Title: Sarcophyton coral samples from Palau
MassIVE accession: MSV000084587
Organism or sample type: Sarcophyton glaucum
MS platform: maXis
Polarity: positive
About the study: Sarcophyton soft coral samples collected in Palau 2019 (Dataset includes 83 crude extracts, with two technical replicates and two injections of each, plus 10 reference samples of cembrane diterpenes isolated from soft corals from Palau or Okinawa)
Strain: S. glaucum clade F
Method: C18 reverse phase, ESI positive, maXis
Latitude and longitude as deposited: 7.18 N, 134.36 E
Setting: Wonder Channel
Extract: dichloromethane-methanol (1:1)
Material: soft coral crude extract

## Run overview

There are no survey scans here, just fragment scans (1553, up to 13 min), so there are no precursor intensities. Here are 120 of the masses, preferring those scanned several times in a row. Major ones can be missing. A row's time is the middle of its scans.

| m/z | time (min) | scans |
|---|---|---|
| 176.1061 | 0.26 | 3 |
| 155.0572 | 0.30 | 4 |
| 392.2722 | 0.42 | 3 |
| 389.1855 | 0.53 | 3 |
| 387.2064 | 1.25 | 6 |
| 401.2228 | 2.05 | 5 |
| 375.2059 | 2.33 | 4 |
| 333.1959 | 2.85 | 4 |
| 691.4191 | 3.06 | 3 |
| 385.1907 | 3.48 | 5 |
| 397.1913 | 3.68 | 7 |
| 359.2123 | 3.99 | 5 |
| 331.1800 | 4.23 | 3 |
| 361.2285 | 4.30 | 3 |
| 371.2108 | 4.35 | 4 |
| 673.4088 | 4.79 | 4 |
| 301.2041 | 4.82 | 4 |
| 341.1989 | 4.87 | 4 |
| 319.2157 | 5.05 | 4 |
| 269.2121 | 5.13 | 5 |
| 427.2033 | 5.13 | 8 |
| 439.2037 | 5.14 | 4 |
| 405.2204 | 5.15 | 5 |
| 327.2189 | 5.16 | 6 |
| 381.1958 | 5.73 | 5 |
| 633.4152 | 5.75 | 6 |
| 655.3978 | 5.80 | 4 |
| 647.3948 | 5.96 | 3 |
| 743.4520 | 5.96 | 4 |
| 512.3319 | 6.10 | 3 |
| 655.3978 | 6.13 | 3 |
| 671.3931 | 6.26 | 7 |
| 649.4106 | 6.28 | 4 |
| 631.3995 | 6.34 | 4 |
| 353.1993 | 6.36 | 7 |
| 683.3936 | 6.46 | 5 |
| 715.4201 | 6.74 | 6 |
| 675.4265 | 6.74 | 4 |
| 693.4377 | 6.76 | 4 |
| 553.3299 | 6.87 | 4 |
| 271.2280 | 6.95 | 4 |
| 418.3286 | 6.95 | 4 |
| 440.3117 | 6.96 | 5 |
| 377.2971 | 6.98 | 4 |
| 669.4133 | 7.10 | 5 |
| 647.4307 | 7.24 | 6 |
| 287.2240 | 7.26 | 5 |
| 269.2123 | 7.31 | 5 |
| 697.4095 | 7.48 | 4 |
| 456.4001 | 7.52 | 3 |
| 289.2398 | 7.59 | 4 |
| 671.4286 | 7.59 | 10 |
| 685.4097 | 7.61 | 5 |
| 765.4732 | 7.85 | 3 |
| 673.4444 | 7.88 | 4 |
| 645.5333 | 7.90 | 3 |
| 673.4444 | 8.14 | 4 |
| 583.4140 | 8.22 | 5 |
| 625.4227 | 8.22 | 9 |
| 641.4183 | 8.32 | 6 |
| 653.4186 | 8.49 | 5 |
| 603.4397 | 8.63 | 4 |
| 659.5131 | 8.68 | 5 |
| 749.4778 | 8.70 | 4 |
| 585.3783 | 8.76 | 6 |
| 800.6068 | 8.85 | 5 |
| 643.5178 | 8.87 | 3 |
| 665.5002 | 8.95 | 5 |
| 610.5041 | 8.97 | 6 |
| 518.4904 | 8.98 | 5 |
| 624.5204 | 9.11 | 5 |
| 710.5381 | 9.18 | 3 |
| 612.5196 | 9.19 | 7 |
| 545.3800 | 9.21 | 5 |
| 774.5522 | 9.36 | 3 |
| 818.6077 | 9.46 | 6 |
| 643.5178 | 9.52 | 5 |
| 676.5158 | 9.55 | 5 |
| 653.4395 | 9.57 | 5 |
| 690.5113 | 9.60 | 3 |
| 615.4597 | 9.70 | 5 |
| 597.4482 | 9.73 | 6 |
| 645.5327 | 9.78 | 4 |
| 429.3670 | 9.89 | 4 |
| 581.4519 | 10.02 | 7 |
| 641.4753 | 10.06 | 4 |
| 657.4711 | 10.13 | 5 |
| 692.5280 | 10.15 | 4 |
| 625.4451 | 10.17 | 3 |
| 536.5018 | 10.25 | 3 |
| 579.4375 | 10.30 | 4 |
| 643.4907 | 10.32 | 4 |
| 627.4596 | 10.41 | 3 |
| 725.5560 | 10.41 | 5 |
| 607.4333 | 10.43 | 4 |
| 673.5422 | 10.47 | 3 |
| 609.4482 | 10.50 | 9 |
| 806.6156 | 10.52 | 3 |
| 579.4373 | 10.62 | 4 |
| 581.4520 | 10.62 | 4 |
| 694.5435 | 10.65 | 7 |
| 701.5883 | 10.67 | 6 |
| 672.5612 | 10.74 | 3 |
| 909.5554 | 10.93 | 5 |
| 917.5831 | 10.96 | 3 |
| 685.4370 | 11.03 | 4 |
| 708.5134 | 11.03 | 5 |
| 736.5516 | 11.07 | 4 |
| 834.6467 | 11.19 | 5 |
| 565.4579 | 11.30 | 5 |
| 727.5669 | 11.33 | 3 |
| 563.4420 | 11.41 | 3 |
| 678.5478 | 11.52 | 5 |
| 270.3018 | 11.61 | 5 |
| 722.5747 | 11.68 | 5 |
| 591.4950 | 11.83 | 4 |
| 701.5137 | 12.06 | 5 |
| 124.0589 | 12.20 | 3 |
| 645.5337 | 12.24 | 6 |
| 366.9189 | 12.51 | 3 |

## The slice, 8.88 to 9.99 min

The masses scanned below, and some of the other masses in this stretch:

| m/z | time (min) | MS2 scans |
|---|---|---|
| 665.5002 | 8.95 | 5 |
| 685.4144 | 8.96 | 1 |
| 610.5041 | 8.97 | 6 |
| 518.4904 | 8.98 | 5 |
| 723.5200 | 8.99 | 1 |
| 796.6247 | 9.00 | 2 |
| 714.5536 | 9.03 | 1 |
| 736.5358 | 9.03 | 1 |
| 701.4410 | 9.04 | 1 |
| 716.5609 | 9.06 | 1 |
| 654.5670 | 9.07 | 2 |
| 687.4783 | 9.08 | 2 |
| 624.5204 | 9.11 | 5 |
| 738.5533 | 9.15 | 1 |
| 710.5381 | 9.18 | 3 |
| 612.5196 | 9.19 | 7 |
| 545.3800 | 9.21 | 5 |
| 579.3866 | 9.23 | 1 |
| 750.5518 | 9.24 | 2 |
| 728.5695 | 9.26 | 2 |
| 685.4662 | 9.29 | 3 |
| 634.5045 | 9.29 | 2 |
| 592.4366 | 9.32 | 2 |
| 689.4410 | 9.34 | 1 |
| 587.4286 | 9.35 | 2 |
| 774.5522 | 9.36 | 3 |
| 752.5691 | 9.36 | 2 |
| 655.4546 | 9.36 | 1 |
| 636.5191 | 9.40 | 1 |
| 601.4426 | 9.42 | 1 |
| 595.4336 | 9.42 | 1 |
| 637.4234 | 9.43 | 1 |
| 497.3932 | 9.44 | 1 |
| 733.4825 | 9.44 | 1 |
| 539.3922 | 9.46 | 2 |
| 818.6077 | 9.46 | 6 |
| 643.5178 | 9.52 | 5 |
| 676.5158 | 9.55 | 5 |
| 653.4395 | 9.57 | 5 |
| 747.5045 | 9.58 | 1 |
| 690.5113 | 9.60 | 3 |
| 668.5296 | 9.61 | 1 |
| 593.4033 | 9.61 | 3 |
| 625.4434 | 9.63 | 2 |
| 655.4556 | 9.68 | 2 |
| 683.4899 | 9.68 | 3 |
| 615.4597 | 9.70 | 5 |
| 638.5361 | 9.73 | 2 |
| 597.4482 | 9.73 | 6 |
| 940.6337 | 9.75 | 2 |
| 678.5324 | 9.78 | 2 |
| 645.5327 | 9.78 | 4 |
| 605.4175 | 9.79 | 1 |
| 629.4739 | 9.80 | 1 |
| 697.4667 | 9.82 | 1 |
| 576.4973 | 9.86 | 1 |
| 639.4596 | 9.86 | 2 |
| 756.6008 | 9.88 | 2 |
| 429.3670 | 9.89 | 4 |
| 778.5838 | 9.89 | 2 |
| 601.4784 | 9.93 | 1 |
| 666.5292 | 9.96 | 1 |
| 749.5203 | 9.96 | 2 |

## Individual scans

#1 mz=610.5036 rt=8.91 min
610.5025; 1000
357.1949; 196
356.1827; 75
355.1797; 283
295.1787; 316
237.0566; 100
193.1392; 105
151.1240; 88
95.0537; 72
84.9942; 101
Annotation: No confident formula. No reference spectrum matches.

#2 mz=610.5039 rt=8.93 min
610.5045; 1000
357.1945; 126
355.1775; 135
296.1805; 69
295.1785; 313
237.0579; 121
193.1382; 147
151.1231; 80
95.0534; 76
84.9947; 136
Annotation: Low-mass fragments fit 151.1231 C9H15N2+. No confident formula. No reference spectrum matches.

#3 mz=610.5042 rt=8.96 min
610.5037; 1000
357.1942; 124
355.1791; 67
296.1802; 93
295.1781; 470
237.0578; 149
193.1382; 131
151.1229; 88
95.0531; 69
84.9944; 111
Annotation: Low-mass fragments fit 151.1229 C9H15N2+. No confident formula. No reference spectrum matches.

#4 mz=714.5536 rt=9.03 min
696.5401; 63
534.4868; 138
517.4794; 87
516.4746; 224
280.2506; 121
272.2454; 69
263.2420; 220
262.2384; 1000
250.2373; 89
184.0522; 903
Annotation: Likely the lipid HexCer 34:2;O3 (C40H75NO9, [M+H]+).
Assigned peaks: m/z 696.5401 C40H74NO8+ loss of H2O; m/z 534.4868 C34H64NO3+; m/z 262.2384 C14H32NO3+; m/z 184.0522 C12H8O2+•

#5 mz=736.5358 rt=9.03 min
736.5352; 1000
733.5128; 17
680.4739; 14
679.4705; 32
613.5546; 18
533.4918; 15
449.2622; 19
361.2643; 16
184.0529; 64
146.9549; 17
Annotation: Elutes with scan 4, and the two masses fit one molecule, C40H75NO9, as [M+H]+ there and [M+Na]+ here. That would make the ion C40H75NNaO9+.

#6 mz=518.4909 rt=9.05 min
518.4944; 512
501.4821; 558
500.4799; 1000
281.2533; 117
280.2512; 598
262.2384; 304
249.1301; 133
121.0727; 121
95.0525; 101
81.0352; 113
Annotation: Precursor loses H2O to 500.4799. No confident formula. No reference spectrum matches.

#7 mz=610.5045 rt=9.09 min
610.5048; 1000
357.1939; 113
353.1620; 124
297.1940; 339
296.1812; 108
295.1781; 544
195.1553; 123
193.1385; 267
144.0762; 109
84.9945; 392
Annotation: Low-mass fragments fit 144.0762 C5H10N3O2+. No confident formula. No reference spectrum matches.

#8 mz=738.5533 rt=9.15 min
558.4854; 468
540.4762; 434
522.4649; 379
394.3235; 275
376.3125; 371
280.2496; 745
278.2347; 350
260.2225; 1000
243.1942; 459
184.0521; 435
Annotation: No confident formula. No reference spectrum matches.

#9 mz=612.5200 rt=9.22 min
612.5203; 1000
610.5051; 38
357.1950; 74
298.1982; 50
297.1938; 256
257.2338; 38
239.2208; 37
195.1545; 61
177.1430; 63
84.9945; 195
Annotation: No confident formula. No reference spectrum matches.

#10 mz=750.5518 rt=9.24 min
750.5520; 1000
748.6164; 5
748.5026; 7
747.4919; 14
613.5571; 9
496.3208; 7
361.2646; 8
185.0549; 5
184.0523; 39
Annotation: Tentative composition C41H77NNaO9+. Another ion of the same compound would help confirm this.

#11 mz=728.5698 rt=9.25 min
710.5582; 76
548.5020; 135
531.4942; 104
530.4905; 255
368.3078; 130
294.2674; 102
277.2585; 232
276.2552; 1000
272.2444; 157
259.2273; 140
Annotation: Tentative composition C41H78NO9+. A better scan would help confirm this.

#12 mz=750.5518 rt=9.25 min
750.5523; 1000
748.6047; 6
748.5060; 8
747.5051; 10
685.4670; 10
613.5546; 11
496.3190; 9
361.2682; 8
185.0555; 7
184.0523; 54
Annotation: Likely the lipid HexCer 35:2;O3 (C41H77NO9, [M+Na]+). Another ion of the same compound would help confirm this.
Assigned peaks: m/z 750.5523 C41H77NNaO9+ (precursor); m/z 613.5546 C39H74NaO3+; m/z 184.0523 C12H8O2+•

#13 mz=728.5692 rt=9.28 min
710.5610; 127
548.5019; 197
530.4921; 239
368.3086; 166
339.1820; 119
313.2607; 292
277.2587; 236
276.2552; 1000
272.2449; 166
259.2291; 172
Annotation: Comes out with scan 12, and the two masses fit one molecule, C41H77NO9, as [M+Na]+ there and [M+H]+ here. That would make the ion C41H78NO9+.

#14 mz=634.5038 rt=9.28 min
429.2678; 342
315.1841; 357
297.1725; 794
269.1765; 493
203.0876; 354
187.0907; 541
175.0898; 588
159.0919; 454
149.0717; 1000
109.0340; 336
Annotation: Low-mass fragments fit 159.0919 C10H11N2+. No confident formula. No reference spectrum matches.

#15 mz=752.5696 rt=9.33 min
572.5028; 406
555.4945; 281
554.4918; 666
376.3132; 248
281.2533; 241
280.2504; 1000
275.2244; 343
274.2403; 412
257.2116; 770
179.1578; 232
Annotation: Tentative composition C43H78NO9+. Another ion of the same compound would help confirm this.

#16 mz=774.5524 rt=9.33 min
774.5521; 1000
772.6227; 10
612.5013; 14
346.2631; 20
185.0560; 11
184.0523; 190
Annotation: Likely the lipid HexCer 37:4;O3 (C43H77NO9, [M+Na]+). A better scan would help confirm this.
Assigned peaks: m/z 774.5521 C43H77NNaO9+ (precursor); m/z 184.0523 C12H8O2+•

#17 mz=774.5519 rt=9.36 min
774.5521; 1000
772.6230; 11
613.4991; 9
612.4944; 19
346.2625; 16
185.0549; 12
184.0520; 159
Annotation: Likely the lipid HexCer 37:4;O3 (C43H77NO9, [M+Na]+). A better scan would help confirm this.
Assigned peaks: m/z 774.5521 C43H77NNaO9+ (precursor); m/z 612.4944 C37H67NNaO4+; m/z 184.0520 C12H8O2+•

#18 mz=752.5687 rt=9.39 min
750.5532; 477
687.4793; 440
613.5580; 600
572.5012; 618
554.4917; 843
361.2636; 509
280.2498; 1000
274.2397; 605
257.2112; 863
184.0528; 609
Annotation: Elutes with scan 16, and together they fit one molecule, C43H77NO9, as [M+Na]+ there and [M+H]+ here. That would make the ion C43H78NO9+.

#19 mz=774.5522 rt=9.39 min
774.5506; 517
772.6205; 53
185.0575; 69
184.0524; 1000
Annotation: Likely the lipid HexCer 37:4;O3 (C43H77NO9, [M+Na]+). A better scan would help confirm this.
Assigned peaks: m/z 774.5506 C43H77NNaO9+ (precursor); m/z 184.0524 C12H8O2+•

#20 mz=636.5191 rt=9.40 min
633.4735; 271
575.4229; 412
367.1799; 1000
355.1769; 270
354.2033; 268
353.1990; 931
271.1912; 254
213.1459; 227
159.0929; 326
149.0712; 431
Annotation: No confident formula. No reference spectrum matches.

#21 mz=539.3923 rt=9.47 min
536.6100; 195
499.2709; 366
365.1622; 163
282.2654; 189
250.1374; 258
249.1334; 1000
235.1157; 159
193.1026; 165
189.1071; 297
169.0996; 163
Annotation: No confident formula. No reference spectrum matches.

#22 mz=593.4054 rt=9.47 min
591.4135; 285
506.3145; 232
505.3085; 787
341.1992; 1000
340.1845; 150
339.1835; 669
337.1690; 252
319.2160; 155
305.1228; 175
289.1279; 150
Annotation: No confident formula. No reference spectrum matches.

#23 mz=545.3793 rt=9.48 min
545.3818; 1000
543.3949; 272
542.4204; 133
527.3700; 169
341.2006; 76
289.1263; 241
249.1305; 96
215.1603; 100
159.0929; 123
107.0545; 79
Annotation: No confident formula. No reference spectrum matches.

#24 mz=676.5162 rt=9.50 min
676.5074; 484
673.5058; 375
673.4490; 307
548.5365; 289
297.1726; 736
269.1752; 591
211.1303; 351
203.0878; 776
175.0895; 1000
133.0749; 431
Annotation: No confident formula. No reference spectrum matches.

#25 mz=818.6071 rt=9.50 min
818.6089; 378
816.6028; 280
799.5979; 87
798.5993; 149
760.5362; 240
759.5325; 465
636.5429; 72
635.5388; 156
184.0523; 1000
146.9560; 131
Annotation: Precursor loses HF to 798.5993, C3H9N to 759.5325. No confident formula. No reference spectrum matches.

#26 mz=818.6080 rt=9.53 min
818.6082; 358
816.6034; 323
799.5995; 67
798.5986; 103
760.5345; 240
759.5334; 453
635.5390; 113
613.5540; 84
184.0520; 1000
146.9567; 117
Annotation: Precursor loses HF to 798.5986, C3H9N to 759.5334. No confident formula. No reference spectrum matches.

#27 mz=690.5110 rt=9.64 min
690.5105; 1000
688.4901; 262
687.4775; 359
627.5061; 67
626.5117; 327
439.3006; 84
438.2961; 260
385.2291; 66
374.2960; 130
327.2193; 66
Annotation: No confident formula. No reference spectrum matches.

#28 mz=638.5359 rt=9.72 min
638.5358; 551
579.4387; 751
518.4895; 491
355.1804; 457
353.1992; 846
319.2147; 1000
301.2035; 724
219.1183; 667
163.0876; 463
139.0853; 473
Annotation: No confident formula. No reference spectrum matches.

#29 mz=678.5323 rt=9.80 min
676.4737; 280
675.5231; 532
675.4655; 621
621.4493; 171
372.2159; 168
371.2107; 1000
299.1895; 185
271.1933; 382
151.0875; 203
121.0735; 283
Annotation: No confident formula. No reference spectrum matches.

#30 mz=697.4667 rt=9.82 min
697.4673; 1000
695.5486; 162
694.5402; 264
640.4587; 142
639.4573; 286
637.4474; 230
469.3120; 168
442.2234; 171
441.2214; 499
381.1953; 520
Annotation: Tentative composition C40H66NaO8+. A better scan would help confirm this.

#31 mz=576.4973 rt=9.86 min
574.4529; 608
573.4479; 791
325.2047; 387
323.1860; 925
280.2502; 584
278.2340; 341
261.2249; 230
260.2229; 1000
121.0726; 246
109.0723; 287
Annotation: No confident formula. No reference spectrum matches.

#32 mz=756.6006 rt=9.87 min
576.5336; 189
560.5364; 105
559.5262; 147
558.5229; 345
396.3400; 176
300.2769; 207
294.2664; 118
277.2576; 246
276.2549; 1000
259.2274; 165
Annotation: Tentative composition C43H82NO9+. A better scan would help confirm this.

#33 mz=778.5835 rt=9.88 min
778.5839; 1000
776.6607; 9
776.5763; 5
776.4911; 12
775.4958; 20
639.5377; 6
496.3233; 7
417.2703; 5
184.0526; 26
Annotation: Tentative composition C43H81NNaO9+. Another ion of the same compound would help confirm this.

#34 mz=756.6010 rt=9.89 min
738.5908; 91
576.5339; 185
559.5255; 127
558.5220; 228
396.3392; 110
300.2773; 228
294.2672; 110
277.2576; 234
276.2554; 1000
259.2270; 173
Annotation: Tentative composition C43H82NO9+. A better scan would help confirm this.

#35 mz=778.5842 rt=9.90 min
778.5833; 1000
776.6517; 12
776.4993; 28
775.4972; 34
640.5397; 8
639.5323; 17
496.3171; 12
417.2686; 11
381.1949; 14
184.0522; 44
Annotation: Tentative composition C43H81NNaO9+. Another ion of the same compound would help confirm this.

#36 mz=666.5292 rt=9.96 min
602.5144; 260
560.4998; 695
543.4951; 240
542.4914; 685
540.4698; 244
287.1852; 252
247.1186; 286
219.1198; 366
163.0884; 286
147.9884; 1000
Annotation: Tentative composition C39H72NO7+. Another ion of the same compound would help confirm this.
Assigned peaks: m/z 602.5144 C38H68NO4+ loss of CH2O2 + H2O; m/z 542.4914 C36H64NO2+; m/z 287.1852 C15H27O5+

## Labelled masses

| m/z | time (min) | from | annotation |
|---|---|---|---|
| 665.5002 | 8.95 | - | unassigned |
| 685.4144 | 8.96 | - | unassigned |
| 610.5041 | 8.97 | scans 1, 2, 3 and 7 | unassigned |
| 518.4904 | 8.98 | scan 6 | unassigned |
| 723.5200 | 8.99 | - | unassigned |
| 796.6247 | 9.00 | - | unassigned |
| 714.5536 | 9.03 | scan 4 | likely HexCer 34:2;O3, C40H75NO9 [M+H]+ |
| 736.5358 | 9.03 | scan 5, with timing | probably [M+Na]+ of the molecule that gives 714.5536 (likely HexCer 34:2;O3) |
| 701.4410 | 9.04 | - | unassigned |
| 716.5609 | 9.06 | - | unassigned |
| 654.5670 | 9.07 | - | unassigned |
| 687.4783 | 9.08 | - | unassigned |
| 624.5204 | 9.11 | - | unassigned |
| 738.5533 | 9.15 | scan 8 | unassigned |
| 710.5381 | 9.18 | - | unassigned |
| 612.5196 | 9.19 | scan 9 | unassigned |
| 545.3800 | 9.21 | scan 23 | unassigned |
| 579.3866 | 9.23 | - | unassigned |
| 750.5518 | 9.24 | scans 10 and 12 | likely HexCer 35:2;O3, C41H77NO9 [M+Na]+ |
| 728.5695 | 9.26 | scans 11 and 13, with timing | probably [M+H]+ of the molecule that gives 750.5518 (likely HexCer 35:2;O3) |
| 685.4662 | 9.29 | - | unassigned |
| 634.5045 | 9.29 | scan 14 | unassigned |
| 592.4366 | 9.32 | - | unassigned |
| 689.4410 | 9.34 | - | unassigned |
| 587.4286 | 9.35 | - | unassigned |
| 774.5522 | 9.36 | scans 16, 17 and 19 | likely HexCer 37:4;O3, C43H77NO9 [M+Na]+ |
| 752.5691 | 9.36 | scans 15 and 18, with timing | probably [M+H]+ of the molecule that gives 774.5522 (likely HexCer 37:4;O3) |
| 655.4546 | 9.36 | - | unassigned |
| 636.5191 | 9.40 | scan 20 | unassigned |
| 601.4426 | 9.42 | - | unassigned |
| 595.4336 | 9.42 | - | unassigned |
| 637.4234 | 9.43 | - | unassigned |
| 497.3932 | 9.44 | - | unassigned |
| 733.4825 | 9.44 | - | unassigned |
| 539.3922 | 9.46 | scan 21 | unassigned |
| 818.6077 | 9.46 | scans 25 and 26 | unassigned |
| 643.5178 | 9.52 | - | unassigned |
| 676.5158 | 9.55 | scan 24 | unassigned |
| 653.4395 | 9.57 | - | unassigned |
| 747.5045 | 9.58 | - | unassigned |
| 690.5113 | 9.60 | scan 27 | unassigned |
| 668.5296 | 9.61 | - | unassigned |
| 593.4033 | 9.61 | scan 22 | unassigned |
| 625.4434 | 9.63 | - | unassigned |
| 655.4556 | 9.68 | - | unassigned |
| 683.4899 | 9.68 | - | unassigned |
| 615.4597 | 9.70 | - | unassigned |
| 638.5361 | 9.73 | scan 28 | unassigned |
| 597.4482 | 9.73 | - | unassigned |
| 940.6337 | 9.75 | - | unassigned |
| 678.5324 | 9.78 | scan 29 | unassigned |
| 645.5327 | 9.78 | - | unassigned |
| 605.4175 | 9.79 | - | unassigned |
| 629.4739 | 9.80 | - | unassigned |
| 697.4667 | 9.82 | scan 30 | tentatively C40H66NaO8+ |
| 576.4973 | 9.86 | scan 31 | unassigned |
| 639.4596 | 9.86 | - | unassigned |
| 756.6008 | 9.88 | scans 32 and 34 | tentatively C43H82NO9+ |
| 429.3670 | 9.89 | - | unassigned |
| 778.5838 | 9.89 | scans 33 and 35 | tentatively C43H81NNaO9+ |
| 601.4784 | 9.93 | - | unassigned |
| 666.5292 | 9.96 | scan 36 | tentatively C39H72NO7+ |
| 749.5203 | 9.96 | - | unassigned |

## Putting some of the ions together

- At 9.03 min, 2 masses probably come from one molecule, likely HexCer 34:2;O3 (C40H75NO9): 714.5536 [M+H]+ and 736.5358 [M+Na]+.
- At 9.24 min, 2 masses probably come from one molecule, likely HexCer 35:2;O3 (C41H77NO9): 750.5518 [M+Na]+ and 728.5695 [M+H]+.
- At 9.36 min, 2 masses probably come from one molecule, likely HexCer 37:4;O3 (C43H77NO9): 774.5522 [M+Na]+ and 752.5691 [M+H]+.